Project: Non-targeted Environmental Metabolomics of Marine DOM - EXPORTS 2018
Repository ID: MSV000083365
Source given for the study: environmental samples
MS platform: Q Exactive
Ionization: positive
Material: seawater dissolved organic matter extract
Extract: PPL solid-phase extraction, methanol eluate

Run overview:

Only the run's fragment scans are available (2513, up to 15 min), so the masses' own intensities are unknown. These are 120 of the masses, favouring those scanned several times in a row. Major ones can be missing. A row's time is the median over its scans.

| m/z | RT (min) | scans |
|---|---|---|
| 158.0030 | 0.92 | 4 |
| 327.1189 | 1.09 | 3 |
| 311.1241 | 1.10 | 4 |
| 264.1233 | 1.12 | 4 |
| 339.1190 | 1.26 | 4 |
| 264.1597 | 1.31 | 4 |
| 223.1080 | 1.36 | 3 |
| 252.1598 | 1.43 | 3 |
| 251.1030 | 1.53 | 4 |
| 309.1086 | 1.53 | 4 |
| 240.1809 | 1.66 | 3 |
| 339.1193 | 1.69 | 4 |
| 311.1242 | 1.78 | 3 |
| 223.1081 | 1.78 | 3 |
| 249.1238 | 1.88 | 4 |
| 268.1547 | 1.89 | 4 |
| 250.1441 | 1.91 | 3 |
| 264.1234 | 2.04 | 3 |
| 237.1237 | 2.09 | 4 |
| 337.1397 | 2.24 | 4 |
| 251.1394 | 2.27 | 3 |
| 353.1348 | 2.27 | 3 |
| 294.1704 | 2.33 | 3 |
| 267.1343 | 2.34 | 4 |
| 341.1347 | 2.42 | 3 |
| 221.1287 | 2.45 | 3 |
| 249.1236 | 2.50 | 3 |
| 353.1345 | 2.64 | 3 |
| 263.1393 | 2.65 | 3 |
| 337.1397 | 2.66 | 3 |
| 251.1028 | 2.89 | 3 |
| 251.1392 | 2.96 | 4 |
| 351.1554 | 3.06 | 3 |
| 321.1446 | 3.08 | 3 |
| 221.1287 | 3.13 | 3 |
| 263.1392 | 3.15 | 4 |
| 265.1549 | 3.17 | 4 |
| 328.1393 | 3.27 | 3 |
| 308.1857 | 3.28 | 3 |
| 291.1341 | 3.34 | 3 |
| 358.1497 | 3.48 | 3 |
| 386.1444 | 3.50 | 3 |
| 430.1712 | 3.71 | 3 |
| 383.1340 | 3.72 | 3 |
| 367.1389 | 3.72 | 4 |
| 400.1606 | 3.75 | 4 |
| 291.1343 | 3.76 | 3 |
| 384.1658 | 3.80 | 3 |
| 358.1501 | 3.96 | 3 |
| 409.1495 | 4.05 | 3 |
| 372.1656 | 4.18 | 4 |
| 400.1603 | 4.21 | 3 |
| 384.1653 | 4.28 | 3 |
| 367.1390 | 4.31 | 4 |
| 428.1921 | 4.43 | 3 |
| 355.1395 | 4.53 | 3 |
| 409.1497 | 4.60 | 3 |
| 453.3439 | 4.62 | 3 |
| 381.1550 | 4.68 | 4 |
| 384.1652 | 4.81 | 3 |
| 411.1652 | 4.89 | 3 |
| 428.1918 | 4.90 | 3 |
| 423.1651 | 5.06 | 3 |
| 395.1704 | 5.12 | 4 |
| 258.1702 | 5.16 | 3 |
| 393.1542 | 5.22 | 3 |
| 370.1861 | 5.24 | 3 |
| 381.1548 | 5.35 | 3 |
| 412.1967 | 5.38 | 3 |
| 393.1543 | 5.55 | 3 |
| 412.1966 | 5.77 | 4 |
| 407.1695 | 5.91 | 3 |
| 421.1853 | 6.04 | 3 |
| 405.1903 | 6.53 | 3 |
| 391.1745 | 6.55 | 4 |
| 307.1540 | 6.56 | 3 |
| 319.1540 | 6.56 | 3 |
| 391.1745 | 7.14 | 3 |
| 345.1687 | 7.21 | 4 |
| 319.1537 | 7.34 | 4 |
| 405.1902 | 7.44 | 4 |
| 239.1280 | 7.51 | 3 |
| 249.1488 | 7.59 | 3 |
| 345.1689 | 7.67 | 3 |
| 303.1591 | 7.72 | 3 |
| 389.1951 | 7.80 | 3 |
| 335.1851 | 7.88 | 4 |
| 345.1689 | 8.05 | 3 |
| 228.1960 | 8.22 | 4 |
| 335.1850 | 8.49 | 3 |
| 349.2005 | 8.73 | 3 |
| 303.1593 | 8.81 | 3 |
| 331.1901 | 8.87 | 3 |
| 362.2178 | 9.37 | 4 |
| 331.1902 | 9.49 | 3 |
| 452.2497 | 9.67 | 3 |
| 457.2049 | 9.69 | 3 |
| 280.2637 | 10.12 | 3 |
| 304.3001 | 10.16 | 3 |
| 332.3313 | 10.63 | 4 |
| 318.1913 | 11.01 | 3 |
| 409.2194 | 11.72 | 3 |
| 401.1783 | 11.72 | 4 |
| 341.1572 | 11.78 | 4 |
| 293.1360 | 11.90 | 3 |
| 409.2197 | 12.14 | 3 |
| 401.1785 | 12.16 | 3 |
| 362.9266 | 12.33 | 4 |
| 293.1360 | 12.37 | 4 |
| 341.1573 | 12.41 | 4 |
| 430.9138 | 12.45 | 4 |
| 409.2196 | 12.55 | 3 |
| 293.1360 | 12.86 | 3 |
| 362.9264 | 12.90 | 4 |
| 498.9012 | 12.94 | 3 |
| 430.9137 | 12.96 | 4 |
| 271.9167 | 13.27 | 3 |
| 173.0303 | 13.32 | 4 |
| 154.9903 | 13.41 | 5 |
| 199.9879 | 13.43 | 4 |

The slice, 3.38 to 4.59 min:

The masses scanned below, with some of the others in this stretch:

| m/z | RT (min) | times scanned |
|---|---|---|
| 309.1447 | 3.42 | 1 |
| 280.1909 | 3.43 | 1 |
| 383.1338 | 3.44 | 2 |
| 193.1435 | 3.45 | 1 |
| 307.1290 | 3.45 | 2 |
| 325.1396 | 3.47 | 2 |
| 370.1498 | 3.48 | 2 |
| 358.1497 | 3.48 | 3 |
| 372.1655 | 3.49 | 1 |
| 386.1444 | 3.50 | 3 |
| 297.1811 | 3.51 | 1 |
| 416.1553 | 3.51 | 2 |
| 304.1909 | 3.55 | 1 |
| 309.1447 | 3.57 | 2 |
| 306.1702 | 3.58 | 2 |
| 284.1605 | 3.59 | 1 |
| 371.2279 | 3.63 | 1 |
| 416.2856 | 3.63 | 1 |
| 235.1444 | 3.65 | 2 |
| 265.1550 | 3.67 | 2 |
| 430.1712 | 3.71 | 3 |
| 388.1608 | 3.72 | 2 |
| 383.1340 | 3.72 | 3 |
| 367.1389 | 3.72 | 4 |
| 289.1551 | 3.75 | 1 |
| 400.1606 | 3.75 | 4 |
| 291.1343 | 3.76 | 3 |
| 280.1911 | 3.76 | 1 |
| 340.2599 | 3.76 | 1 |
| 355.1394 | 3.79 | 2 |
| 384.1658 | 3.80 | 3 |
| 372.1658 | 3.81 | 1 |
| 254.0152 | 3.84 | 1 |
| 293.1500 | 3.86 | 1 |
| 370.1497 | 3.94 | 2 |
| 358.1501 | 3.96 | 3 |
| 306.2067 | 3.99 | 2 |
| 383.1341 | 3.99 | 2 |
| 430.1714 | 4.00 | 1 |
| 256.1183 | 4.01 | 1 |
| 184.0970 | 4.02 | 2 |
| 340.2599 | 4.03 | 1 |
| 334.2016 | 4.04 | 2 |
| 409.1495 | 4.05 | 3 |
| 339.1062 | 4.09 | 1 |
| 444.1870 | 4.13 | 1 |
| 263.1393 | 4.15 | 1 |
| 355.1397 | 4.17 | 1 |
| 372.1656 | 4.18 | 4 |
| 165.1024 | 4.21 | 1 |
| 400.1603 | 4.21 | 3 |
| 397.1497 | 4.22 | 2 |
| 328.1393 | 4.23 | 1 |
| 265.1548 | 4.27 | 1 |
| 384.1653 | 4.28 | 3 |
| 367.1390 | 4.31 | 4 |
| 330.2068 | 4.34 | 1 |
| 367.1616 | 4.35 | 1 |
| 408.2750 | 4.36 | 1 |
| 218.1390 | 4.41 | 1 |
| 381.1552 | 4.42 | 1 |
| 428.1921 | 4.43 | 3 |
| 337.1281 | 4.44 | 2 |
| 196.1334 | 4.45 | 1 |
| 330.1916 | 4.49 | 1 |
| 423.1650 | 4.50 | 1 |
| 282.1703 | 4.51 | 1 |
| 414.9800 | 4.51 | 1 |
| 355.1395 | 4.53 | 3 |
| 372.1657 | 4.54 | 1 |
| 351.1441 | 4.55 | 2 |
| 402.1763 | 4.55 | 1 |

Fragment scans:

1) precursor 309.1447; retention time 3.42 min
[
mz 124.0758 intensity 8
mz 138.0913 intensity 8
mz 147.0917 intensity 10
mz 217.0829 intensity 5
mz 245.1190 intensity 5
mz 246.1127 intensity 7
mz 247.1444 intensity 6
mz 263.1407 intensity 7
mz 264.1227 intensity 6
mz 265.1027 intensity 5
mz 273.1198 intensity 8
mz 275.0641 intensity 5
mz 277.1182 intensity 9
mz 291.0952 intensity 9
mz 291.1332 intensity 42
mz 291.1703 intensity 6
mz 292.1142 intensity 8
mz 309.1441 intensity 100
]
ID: Ion C15H21N2O5+, likely [M+H]+ of C15H20N2O5; structure open.
Peak formulas, by exact mass: 309.1441 C15H21N2O5+ (precursor); 291.1332 C15H19N2O4+ loss of H2O; 277.1182 C14H17N2O4+ loss of CH4O; 264.1227 C14H18NO4+ loss of CH3NO; 247.1444 C14H19N2O2+ loss of CH2O3; 246.1127 C14H16NO3+ loss of CH5NO2; 217.0829 C8H13N2O5+ loss of C7H8; 147.0917 C9H11N2+; 138.0913 C8H12NO+; 124.0758 C7H10NO+

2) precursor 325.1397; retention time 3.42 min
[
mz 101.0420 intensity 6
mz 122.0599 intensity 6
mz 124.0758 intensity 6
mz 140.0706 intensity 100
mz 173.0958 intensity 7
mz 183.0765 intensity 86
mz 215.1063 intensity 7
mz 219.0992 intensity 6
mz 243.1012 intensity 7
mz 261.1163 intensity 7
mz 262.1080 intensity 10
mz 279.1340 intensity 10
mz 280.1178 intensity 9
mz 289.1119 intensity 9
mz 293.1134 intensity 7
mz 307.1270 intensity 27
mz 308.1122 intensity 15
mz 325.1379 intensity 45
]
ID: Ion formula C15H21N2O6+; adduct and structure open. This scan alone may not settle the call.
Peak formulas, by exact mass: 325.1379 C15H21N2O6+ (precursor); 308.1122 C15H18NO6+ loss of NH3; 293.1134 C14H17N2O5+ loss of CH4O; 280.1178 C14H18NO5+ loss of CH3NO; 279.1340 C14H19N2O4+ loss of CH2O2; 262.1080 C14H16NO4+ loss of CH5NO2; 215.1063 C14H15O2+; 183.0765 C8H11N2O3+; 173.0958 C12H13O+; 140.0706 C7H10NO2+; 124.0758 C7H10NO+; 122.0599 C7H8NO+

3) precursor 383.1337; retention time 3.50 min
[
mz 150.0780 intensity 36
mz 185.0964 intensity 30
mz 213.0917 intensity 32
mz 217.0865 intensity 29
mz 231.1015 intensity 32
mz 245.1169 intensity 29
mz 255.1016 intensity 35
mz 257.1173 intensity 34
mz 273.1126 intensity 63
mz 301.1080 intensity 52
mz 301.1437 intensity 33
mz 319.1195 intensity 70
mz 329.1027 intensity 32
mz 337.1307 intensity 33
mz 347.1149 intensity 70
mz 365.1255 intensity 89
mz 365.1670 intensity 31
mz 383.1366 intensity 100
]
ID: Mass differences fit 3 H2O to 329.1027.

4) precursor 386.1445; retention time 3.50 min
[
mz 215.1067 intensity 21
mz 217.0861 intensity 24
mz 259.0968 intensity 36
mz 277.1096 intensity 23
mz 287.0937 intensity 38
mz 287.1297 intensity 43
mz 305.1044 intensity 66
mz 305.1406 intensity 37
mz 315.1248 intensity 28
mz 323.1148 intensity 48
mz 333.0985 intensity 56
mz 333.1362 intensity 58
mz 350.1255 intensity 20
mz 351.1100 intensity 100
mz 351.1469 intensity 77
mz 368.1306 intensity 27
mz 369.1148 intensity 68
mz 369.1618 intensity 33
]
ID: Best ion formula, uncertain: C17H24NO9+. This ion alone may not settle the call.

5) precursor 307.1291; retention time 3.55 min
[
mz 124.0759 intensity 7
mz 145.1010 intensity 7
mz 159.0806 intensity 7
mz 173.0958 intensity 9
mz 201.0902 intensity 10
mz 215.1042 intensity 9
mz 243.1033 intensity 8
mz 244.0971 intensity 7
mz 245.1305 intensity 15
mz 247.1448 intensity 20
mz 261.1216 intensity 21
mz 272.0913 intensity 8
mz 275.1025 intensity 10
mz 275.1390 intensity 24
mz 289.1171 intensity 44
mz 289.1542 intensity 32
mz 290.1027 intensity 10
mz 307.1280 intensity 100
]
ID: Best ion formula, uncertain: C15H19N2O5+.
Peak formulas, by exact mass: 307.1280 C15H19N2O5+ (precursor); 290.1027 C15H16NO5+ loss of NH3; 275.1025 C14H15N2O4+ loss of CH4O; 272.0913 C15H14NO4+ loss of H2O + NH3; 244.0971 C14H14NO3+ loss of CH5NO2; 201.0902 C13H13O2+; 173.0958 C12H13O+; 159.0806 C11H11O+; 145.1010 C11H13+; 124.0759 C7H10NO+

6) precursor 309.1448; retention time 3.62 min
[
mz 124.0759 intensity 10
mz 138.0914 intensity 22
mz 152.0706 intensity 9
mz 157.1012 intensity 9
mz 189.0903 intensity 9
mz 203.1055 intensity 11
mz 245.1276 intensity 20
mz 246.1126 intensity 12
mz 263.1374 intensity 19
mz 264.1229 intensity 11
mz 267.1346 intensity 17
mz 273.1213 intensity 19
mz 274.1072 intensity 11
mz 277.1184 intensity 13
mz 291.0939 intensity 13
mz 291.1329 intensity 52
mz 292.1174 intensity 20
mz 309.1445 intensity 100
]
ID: Ion formula C15H21N2O5+; adduct and structure open.
Peak formulas, by exact mass: 309.1445 C15H21N2O5+ (precursor); 292.1174 C15H18NO5+ loss of NH3; 277.1184 C14H17N2O4+ loss of CH4O; 274.1072 C15H16NO4+ loss of H2O + NH3; 267.1346 C13H19N2O4+ loss of C2H2O; 264.1229 C14H18NO4+ loss of CH3NO; 246.1126 C14H16NO3+ loss of CH5NO2; 189.0903 C12H13O2+; 157.1012 C12H13+; 152.0706 C8H10NO2+; 138.0914 C8H12NO+; 124.0759 C7H10NO+

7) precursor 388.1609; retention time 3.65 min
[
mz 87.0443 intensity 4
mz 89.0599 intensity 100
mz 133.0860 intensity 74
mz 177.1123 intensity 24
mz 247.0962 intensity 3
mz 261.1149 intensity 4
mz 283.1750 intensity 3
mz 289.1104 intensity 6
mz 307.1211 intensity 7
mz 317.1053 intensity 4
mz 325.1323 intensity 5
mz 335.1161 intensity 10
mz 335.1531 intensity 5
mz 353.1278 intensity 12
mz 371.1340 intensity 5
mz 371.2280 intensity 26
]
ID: Ion C17H26NO9+, likely [M+NH4]+ of C17H22O9; structure open. Class: Prenol lipids. This scan alone may not settle the call.
Peak formulas, by exact mass: 371.1340 C17H23O9+ loss of NH3; 177.1123 C8H17O4+; 133.0860 C6H13O3+; 89.0599 C4H9O2+

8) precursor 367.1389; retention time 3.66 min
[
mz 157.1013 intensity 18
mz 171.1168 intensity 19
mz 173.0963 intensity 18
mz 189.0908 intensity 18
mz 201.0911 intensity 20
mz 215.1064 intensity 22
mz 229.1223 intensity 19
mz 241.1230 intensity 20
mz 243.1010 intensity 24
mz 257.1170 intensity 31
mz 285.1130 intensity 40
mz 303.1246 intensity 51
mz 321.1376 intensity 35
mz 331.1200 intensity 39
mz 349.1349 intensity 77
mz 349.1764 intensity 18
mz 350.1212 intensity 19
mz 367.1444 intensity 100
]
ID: Small ions: 171.1168 C13H15+, 157.1013 C12H13+.

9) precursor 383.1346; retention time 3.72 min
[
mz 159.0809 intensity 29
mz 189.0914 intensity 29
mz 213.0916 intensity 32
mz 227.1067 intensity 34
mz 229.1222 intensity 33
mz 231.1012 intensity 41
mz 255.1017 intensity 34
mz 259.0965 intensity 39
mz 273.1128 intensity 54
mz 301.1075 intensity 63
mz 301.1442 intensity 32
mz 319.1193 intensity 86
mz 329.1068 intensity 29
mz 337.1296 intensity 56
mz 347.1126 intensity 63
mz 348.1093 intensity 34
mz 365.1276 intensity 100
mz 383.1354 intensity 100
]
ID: Ion C18H23O9+, likely [M+H]+ of C18H22O9; structure open.
Peak formulas, by exact mass: 383.1354 C18H23O9+ (precursor); 347.1126 C18H19O7+ loss of 2 H2O; 337.1296 C17H21O7+ loss of CH2O2; 301.1075 C17H17O5+; 273.1128 C16H17O4+; 259.0965 C15H15O4+; 255.1017 C16H15O3+; 231.1012 C14H15O3+; 229.1222 C15H17O2+; 227.1067 C15H15O2+; 213.0916 C14H13O2+; 189.0914 C12H13O2+; 159.0809 C11H11O+

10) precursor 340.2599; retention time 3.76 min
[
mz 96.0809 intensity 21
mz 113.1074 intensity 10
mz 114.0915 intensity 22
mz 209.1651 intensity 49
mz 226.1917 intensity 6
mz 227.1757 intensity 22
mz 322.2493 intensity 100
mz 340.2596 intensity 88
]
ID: Likely O=C1CCCCCNC(=O)CCCCCNC(=O)CCCCCN1 (C18H33N3O3, [M+H]+). Class: Lactams.
Chance of each structure for C18H33N3O3 [M+H]+: O=C1CCCCCNC(=O)CCCCCNC(=O)CCCCCN1 (75%); something else (25%)
Peak formulas, by exact mass: 340.2596 C18H34N3O3+ (precursor); 322.2493 C18H32N3O2+ loss of H2O; 227.1757 C12H23N2O2+; 226.1917 C12H24N3O+; 209.1651 C12H21N2O+; 114.0915 C6H12NO+; 113.1074 C6H13N2+; 96.0809 C6H10N+

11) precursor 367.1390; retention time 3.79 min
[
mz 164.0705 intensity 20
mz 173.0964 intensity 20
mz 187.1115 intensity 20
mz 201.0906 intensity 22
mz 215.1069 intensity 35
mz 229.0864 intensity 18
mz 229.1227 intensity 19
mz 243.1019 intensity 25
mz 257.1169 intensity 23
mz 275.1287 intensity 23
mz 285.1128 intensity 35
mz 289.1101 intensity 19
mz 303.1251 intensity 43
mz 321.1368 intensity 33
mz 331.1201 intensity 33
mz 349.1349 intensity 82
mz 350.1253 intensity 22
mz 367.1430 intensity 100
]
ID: No confident match or formula.

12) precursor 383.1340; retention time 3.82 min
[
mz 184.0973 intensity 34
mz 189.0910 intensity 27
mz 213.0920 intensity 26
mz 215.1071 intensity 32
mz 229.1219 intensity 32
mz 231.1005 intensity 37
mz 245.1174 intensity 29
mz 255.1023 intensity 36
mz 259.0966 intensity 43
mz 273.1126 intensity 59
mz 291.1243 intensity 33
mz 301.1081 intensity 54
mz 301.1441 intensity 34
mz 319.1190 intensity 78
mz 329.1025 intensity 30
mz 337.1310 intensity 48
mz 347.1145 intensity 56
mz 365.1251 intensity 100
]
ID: Mass differences fit 3 H2O to 329.1025, CH2O2 + H2O to 319.1190. Tentative formulas, best first: C19H19N4O5+ 0.11.

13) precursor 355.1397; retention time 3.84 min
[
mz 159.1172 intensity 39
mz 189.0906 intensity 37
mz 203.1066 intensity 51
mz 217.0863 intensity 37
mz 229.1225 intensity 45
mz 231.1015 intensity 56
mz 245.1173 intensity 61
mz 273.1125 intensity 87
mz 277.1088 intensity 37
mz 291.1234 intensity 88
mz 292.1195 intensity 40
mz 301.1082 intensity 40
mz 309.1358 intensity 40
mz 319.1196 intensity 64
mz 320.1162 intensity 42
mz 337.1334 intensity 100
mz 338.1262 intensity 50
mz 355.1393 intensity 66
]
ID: Ion C17H23O8+, likely [M+H]+ of C17H22O8; structure open.
Peak formulas, by exact mass: 355.1393 C17H23O8+ (precursor); 301.1082 C17H17O5+ loss of 3 H2O; 291.1234 C16H19O5+ loss of CH2O2 + H2O; 273.1125 C16H17O4+; 245.1173 C15H17O3+; 231.1015 C14H15O3+; 229.1225 C15H17O2+; 217.0863 C13H13O3+; 203.1066 C13H15O2+; 189.0906 C12H13O2+; 159.1172 C12H15+

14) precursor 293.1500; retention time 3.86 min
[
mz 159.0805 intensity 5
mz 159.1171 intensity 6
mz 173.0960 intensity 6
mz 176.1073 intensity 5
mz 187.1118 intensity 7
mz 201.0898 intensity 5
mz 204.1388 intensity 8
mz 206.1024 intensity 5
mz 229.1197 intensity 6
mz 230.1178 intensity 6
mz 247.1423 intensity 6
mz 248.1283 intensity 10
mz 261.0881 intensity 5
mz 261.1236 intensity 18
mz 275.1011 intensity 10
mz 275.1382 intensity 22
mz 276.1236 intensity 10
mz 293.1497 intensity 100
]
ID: Best ion formula, uncertain: C15H21N2O4+.
Chance of each structure for C15H20N2O4 [M+H]+: Bripiodionen, CC(C)C1OC(=C2C(=O)C(CC(N)=O)N=C2O)C=CC1C (19%); something else (81%)
Peak formulas, by exact mass: 293.1497 C15H21N2O4+ (precursor); 276.1236 C15H18NO4+ loss of NH3; 261.1236 C14H17N2O3+ loss of CH4O; 248.1283 C14H18NO3+ loss of CH3NO; 230.1178 C14H16NO2+ loss of CH5NO2; 204.1388 C13H18NO+ loss of C2H3NO3; 187.1118 C13H15O+; 176.1073 C11H14NO+; 173.0960 C12H13O+; 159.1171 C12H15+; 159.0805 C11H11O+

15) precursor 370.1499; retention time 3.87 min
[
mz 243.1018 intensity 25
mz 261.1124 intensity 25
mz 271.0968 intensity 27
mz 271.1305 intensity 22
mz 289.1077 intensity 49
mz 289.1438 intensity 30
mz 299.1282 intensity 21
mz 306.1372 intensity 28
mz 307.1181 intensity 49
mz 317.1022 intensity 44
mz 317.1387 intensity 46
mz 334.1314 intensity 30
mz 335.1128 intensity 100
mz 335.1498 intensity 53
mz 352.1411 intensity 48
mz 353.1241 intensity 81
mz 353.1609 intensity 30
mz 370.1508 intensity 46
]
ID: Ion C17H24NO8+, likely [M+NH4]+ of C17H20O8; structure open.
Peak formulas, by exact mass: 370.1508 C17H24NO8+ (precursor); 353.1241 C17H21O8+ loss of NH3; 335.1128 C17H19O7+ loss of H2O + NH3; 317.1022 C17H17O6+ loss of 2 H2O + NH3; 307.1181 C16H19O6+ loss of CH5NO2; 289.1077 C16H17O5+; 271.0968 C16H15O4+; 261.1124 C15H17O4+; 243.1018 C15H15O3+

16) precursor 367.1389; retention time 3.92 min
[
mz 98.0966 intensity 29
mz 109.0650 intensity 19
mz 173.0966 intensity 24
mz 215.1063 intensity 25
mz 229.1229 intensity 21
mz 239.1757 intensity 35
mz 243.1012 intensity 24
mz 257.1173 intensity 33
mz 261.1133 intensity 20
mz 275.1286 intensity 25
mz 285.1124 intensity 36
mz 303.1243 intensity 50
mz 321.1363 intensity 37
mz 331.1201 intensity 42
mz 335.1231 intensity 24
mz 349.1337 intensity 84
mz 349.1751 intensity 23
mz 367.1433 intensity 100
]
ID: Small ions: 109.0650 C7H9O+, 98.0966 C6H12N+.

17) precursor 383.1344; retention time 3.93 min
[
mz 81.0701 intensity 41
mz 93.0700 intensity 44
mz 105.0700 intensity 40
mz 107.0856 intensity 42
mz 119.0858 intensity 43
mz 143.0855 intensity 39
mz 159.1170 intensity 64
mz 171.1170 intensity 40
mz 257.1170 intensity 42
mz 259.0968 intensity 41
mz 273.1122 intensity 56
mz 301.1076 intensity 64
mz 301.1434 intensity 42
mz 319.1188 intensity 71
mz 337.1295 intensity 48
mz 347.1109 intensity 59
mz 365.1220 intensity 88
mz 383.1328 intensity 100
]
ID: Ion C18H23O9+, likely [M+H]+ of C18H22O9; structure open.
Peak formulas, by exact mass: 383.1328 C18H23O9+ (precursor); 365.1220 C18H21O8+ loss of H2O; 337.1295 C17H21O7+ loss of CH2O2; 319.1188 C17H19O6+ loss of CH2O2 + H2O; 301.1076 C17H17O5+; 273.1122 C16H17O4+; 259.0968 C15H15O4+; 257.1170 C16H17O3+; 171.1170 C13H15+; 159.1170 C12H15+; 143.0855 C11H11+; 119.0858 C9H11+; 107.0856 C8H11+; 105.0700 C8H9+; 93.0700 C7H9+; 81.0701 C6H9+

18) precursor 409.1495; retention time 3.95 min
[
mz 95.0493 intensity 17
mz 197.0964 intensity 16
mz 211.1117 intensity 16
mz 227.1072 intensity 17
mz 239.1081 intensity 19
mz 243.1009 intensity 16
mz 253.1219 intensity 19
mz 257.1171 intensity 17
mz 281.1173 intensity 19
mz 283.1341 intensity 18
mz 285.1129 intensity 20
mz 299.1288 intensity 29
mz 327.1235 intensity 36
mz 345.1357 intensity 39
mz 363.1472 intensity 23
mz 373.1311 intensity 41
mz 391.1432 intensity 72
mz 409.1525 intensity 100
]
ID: Small ions: 95.0493 C6H7O+.

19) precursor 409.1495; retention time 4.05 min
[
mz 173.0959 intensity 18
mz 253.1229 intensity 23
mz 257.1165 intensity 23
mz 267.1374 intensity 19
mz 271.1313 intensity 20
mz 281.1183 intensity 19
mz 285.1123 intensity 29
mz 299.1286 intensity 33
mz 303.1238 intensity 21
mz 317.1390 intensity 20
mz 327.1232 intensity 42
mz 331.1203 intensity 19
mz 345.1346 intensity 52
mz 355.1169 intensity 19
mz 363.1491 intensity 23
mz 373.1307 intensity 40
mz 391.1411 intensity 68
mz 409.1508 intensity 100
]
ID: Ion formula C20H25O9+; adduct and structure open.
Peak formulas, by exact mass: 409.1508 C20H25O9+ (precursor); 355.1169 C20H19O6+ loss of 3 H2O; 345.1346 C19H21O6+ loss of CH2O2 + H2O; 327.1232 C19H19O5+; 317.1390 C18H21O5+ loss of C2H4O4; 303.1238 C17H19O5+; 299.1286 C18H19O4+; 285.1123 C17H17O4+; 281.1183 C18H17O3+; 267.1374 C18H19O2+; 257.1165 C16H17O3+; 253.1229 C17H17O2+; 173.0959 C12H13O+

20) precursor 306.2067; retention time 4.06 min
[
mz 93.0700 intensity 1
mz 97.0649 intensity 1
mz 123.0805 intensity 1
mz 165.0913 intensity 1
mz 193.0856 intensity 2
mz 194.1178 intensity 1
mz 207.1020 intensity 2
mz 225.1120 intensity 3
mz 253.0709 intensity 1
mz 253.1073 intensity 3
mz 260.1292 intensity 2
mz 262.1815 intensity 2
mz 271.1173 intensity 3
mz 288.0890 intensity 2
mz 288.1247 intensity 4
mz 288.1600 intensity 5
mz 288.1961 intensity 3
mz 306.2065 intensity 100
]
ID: Best ion formula, uncertain: C18H28NO3+.

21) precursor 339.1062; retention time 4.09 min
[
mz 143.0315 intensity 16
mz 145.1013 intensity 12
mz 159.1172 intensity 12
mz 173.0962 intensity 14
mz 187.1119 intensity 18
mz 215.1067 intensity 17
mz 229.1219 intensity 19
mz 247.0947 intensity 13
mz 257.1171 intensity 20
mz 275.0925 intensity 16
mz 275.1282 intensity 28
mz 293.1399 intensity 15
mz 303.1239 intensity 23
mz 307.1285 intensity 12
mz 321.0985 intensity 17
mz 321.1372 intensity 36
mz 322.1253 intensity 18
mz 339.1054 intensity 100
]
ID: Small ions: 159.1172 C12H15+, 145.1013 C11H13+.

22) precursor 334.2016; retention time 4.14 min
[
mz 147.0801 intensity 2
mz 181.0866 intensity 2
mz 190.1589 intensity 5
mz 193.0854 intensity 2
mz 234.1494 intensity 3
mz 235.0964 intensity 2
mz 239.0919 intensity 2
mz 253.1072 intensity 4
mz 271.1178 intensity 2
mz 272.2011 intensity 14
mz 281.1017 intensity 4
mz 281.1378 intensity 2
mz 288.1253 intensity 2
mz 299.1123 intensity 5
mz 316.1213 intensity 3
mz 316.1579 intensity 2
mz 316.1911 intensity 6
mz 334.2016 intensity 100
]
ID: Best ion formula, uncertain: C19H28NO4+.
Peak formulas, by exact mass: 334.2016 C19H28NO4+ (precursor); 316.1911 C19H26NO3+ loss of H2O; 272.2011 C18H26NO+ loss of CH2O3; 235.0964 C13H15O4+ loss of C6H13N; 234.1494 C14H20NO2+; 193.0854 C11H13O3+; 190.1589 C13H20N+; 181.0866 C10H13O3+; 147.0801 C10H11O+

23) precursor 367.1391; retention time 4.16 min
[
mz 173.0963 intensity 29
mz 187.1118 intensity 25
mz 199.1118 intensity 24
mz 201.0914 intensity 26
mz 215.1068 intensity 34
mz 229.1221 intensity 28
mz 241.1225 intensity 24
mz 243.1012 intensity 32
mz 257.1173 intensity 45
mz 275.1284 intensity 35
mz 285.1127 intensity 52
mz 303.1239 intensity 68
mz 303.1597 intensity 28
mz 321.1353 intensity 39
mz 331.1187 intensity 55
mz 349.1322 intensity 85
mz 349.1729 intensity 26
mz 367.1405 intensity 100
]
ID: Ion C18H23O8+, likely [M+H]+ of C18H22O8; structure open.
Peak formulas, by exact mass: 367.1405 C18H23O8+ (precursor); 331.1187 C18H19O6+ loss of 2 H2O; 303.1239 C17H19O5+ loss of CH2O2 + H2O; 285.1127 C17H17O4+; 275.1284 C16H19O4+ loss of C2H4O4; 257.1173 C16H17O3+; 243.1012 C15H15O3+; 241.1225 C16H17O2+; 229.1221 C15H17O2+; 215.1068 C14H15O2+; 201.0914 C13H13O2+; 199.1118 C14H15O+; 187.1118 C13H15O+; 173.0963 C12H13O+

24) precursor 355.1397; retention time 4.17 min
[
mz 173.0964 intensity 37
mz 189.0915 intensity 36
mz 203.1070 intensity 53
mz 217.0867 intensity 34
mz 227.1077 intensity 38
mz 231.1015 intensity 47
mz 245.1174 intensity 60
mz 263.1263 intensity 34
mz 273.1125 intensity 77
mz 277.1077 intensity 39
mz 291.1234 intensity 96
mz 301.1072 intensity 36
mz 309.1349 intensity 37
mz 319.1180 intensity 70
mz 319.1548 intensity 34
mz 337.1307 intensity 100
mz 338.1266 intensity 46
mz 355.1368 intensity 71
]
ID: Mass differences fit 2 H2O to 319.1180, CH2O2 to 309.1349, 3 H2O to 301.1072, CH2O2 + H2O to 291.1234. Tentative formulas, best first: C18H19N4O4+ 0.20.

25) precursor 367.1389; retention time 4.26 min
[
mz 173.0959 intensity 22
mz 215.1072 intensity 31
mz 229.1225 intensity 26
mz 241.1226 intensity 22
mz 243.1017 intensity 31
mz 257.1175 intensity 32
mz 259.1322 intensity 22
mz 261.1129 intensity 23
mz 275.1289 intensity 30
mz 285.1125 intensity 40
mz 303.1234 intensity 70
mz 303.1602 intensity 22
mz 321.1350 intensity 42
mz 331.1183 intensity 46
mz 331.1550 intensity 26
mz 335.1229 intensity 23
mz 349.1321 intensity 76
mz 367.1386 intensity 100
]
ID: Ion C18H23O8+, likely [M+H]+ of C18H22O8; structure open.
Peak formulas, by exact mass: 367.1386 C18H23O8+ (precursor); 331.1183 C18H19O6+ loss of 2 H2O; 303.1234 C17H19O5+ loss of CH2O2 + H2O; 285.1125 C17H17O4+; 275.1289 C16H19O4+ loss of C2H4O4; 261.1129 C15H17O4+; 259.1322 C16H19O3+; 257.1175 C16H17O3+; 243.1017 C15H15O3+; 241.1226 C16H17O2+; 229.1225 C15H17O2+; 215.1072 C14H15O2+; 173.0959 C12H13O+

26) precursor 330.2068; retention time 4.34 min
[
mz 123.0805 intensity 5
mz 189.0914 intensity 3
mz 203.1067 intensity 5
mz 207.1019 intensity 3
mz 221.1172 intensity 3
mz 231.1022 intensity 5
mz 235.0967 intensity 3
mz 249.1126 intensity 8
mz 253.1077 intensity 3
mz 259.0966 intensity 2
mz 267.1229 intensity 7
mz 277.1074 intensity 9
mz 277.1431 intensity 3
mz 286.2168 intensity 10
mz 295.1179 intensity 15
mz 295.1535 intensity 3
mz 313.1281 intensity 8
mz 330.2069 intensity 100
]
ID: Ion formula C20H28NO3+; adduct and structure open.

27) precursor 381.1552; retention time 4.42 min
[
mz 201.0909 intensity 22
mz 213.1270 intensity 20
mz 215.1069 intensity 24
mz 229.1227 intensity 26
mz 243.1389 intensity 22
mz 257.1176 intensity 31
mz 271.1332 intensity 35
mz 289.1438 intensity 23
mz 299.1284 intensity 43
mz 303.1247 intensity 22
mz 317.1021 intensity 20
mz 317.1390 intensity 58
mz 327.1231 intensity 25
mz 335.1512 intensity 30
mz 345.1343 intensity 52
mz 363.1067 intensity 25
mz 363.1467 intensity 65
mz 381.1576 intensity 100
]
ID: Mass differences fit 2 H2O to 345.1343, 3 H2O to 327.1231, CH2O2 + H2O to 317.1390, C6H12O6 to 201.0909.

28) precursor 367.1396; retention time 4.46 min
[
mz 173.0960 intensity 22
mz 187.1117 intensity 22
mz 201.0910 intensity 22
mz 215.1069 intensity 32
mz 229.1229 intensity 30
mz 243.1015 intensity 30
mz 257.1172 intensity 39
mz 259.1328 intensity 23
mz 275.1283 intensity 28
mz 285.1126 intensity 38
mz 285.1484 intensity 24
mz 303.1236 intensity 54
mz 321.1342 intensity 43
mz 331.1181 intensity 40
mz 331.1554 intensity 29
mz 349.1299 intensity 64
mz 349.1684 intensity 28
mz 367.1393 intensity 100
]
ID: Ion C18H23O8+, likely [M+H]+ of C18H22O8; structure open.
Peak formulas, by exact mass: 367.1393 C18H23O8+ (precursor); 331.1181 C18H19O6+ loss of 2 H2O; 321.1342 C17H21O6+ loss of CH2O2; 303.1236 C17H19O5+ loss of CH2O2 + H2O; 285.1126 C17H17O4+; 275.1283 C16H19O4+ loss of C2H4O4; 259.1328 C16H19O3+; 257.1172 C16H17O3+; 243.1015 C15H15O3+; 229.1229 C15H17O2+; 215.1069 C14H15O2+; 201.0910 C13H13O2+; 187.1117 C13H15O+; 173.0960 C12H13O+

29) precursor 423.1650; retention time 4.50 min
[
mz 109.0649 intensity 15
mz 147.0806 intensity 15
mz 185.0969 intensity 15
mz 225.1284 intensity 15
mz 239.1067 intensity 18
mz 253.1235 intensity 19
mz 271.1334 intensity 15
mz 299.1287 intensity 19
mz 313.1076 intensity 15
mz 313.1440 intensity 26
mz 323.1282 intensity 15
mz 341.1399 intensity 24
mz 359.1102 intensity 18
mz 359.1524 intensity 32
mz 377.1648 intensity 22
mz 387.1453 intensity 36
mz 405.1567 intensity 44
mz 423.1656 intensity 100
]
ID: Ion C21H27O9+, likely [M+H]+ of C21H26O9; structure open. Class: Prenol lipids.
Peak formulas, by exact mass: 423.1656 C21H27O9+ (precursor); 387.1453 C21H23O7+ loss of 2 H2O; 341.1399 C20H21O5+; 323.1282 C20H19O4+; 313.1440 C19H21O4+; 313.1076 C18H17O5+; 299.1287 C18H19O4+; 271.1334 C17H19O3+; 253.1235 C17H17O2+; 239.1067 C16H15O2+; 225.1284 C16H17O+; 185.0969 C13H13O+; 147.0806 C10H11O+; 109.0649 C7H9O+

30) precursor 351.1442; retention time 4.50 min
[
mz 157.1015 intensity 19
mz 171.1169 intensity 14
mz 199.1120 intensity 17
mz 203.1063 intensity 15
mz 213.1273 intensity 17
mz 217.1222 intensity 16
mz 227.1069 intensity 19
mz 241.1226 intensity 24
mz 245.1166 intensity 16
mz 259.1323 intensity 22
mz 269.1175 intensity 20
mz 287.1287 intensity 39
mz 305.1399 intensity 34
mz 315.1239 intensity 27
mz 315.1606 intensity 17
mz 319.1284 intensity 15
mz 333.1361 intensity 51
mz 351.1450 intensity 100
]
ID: Ion C18H23O7+, likely [M+H]+ of C18H22O7; structure open.
Peak formulas, by exact mass: 351.1450 C18H23O7+ (precursor); 315.1239 C18H19O5+ loss of 2 H2O; 287.1287 C17H19O4+ loss of CH2O2 + H2O; 269.1175 C17H17O3+; 259.1323 C16H19O3+ loss of C2H4O4; 245.1166 C15H17O3+; 241.1226 C16H17O2+; 227.1069 C15H15O2+; 217.1222 C14H17O2+; 213.1273 C15H17O+; 203.1063 C13H15O2+; 199.1120 C14H15O+; 171.1169 C13H15+; 157.1015 C12H13+

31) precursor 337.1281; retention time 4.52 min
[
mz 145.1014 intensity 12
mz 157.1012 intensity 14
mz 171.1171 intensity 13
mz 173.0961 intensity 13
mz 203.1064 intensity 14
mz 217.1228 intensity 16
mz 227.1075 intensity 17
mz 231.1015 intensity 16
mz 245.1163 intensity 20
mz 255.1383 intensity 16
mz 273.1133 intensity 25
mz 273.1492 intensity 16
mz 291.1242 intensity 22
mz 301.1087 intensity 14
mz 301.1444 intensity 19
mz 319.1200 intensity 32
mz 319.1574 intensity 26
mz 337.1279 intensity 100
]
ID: Ion formula C17H21O7+; adduct and structure open.
Peak formulas, by exact mass: 337.1279 C17H21O7+ (precursor); 273.1133 C16H17O4+ loss of CH2O2 + H2O; 231.1015 C14H15O3+; 227.1075 C15H15O2+; 217.1228 C14H17O2+; 203.1064 C13H15O2+; 173.0961 C12H13O+; 171.1171 C13H15+; 157.1012 C12H13+; 145.1014 C11H13+

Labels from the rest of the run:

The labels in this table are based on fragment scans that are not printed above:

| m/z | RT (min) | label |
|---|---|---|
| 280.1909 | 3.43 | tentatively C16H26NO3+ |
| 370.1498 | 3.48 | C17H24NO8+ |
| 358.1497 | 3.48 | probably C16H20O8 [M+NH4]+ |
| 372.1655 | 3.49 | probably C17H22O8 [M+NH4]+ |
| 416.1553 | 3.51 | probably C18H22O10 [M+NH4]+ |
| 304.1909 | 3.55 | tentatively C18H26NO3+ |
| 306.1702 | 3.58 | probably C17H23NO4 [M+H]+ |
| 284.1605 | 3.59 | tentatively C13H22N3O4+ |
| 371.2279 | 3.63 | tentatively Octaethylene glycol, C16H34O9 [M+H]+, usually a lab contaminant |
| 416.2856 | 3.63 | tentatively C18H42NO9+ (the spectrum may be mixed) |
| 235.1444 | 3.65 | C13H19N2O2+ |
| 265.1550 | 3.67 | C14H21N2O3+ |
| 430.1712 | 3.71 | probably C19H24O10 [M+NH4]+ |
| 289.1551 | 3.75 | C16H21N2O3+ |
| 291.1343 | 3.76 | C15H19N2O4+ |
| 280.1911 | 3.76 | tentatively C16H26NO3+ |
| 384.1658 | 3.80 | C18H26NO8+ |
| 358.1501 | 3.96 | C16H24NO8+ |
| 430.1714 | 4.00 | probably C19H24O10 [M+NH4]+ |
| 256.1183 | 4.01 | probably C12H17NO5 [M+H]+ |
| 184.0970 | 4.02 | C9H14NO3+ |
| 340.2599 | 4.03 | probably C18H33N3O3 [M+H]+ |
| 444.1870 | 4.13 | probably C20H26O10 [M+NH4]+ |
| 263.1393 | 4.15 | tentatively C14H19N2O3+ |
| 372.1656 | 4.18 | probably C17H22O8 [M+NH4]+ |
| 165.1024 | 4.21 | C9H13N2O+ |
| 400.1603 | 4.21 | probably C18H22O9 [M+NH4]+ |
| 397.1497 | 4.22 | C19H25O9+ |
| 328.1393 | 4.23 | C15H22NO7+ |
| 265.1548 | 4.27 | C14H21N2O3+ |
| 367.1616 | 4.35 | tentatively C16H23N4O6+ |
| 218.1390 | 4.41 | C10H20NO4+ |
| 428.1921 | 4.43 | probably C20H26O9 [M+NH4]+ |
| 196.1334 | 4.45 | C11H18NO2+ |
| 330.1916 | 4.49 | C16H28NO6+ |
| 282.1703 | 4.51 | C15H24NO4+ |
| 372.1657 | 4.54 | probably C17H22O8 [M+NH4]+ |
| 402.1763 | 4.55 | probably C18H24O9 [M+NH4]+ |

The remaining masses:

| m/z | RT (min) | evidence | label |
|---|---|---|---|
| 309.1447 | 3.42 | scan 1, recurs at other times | probably C15H20N2O5 [M+H]+ (perhaps background, or a peak's tail) |
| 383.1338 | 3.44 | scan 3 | no label |
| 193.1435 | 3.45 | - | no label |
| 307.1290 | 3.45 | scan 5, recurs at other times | tentatively C15H19N2O5+ (perhaps background, or a peak's tail) |
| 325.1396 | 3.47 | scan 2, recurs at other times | probably C15H21N2O6+ (perhaps background, or a peak's tail) |
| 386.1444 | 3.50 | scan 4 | tentatively C17H24NO9+ |
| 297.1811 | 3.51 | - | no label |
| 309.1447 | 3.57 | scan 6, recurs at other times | C15H21N2O5+ (perhaps background, or a peak's tail) |
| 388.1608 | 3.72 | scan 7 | probably C17H22O9 [M+NH4]+ |
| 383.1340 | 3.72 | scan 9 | probably C18H22O9 [M+H]+ |
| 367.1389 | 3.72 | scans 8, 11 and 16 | no label |
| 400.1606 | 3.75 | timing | probably [M+NH4]+ of the molecule that gives 383.1340 (C18H22O9) |
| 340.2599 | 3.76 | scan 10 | likely O=C1CCCCCNC(=O)CCCCCNC(=O)CCCCCN1, C18H33N3O3 [M+H]+, usually a lab contaminant |
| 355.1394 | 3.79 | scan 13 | probably C17H22O8 [M+H]+ |
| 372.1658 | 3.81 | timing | probably [M+NH4]+ of the molecule that gives 355.1394 (C17H22O8) |
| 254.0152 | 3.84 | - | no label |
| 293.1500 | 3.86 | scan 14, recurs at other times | tentatively C15H21N2O4+ (perhaps background, or a peak's tail) |
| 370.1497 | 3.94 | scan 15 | probably C17H20O8 [M+NH4]+ |
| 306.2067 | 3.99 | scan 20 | tentatively C18H28NO3+ |
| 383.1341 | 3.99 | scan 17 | probably C18H22O9 [M+H]+ |
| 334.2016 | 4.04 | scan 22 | tentatively C19H28NO4+ |
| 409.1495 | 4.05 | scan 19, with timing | probably [M+H-H2O]+ of the molecule that gives 444.1870 (C20H26O10) |
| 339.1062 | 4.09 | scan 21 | no label |
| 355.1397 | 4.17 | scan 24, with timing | probably [M+H]+ of the molecule that gives 372.1656 (C17H22O8) |
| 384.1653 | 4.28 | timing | probably [M+NH4]+ of the molecule that gives 367.1390 (C18H22O8) |
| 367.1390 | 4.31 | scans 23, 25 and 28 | probably C18H22O8 [M+H]+ |
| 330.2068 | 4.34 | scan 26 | probably C20H28NO3+ |
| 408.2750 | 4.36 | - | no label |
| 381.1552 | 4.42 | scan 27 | no label |
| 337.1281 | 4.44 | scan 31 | C17H21O7+ |
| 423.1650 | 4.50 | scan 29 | probably C21H26O9 [M+H]+ |
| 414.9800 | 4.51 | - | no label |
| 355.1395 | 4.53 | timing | probably [M+H]+ of the molecule that gives 372.1657 (C17H22O8) |
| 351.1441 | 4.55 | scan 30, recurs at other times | probably C18H22O7 [M+H]+ (perhaps background, or a peak's tail) |

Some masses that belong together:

- At 3.72 min, 2 masses probably come from one molecule, C18H22O9: 383.1340 [M+H]+ and 400.1606 [M+NH4]+.
- At 3.79 min, 2 masses probably come from one molecule, C17H22O8: 355.1394 [M+H]+ and 372.1658 [M+NH4]+.
- At 4.13 min, 2 masses probably come from one molecule, C20H26O10: 444.1870 [M+NH4]+ and 409.1495 [M+H-H2O]+.
- At 4.18 min, 2 masses probably come from one molecule, C17H22O8: 372.1656 [M+NH4]+ and 355.1397 [M+H]+.
- At 4.31 min, 2 masses probably come from one molecule, C18H22O8: 367.1390 [M+H]+ and 384.1653 [M+NH4]+.
- At 4.54 min, 2 masses probably come from one molecule, C17H22O8: 372.1657 [M+NH4]+ and 355.1395 [M+H]+.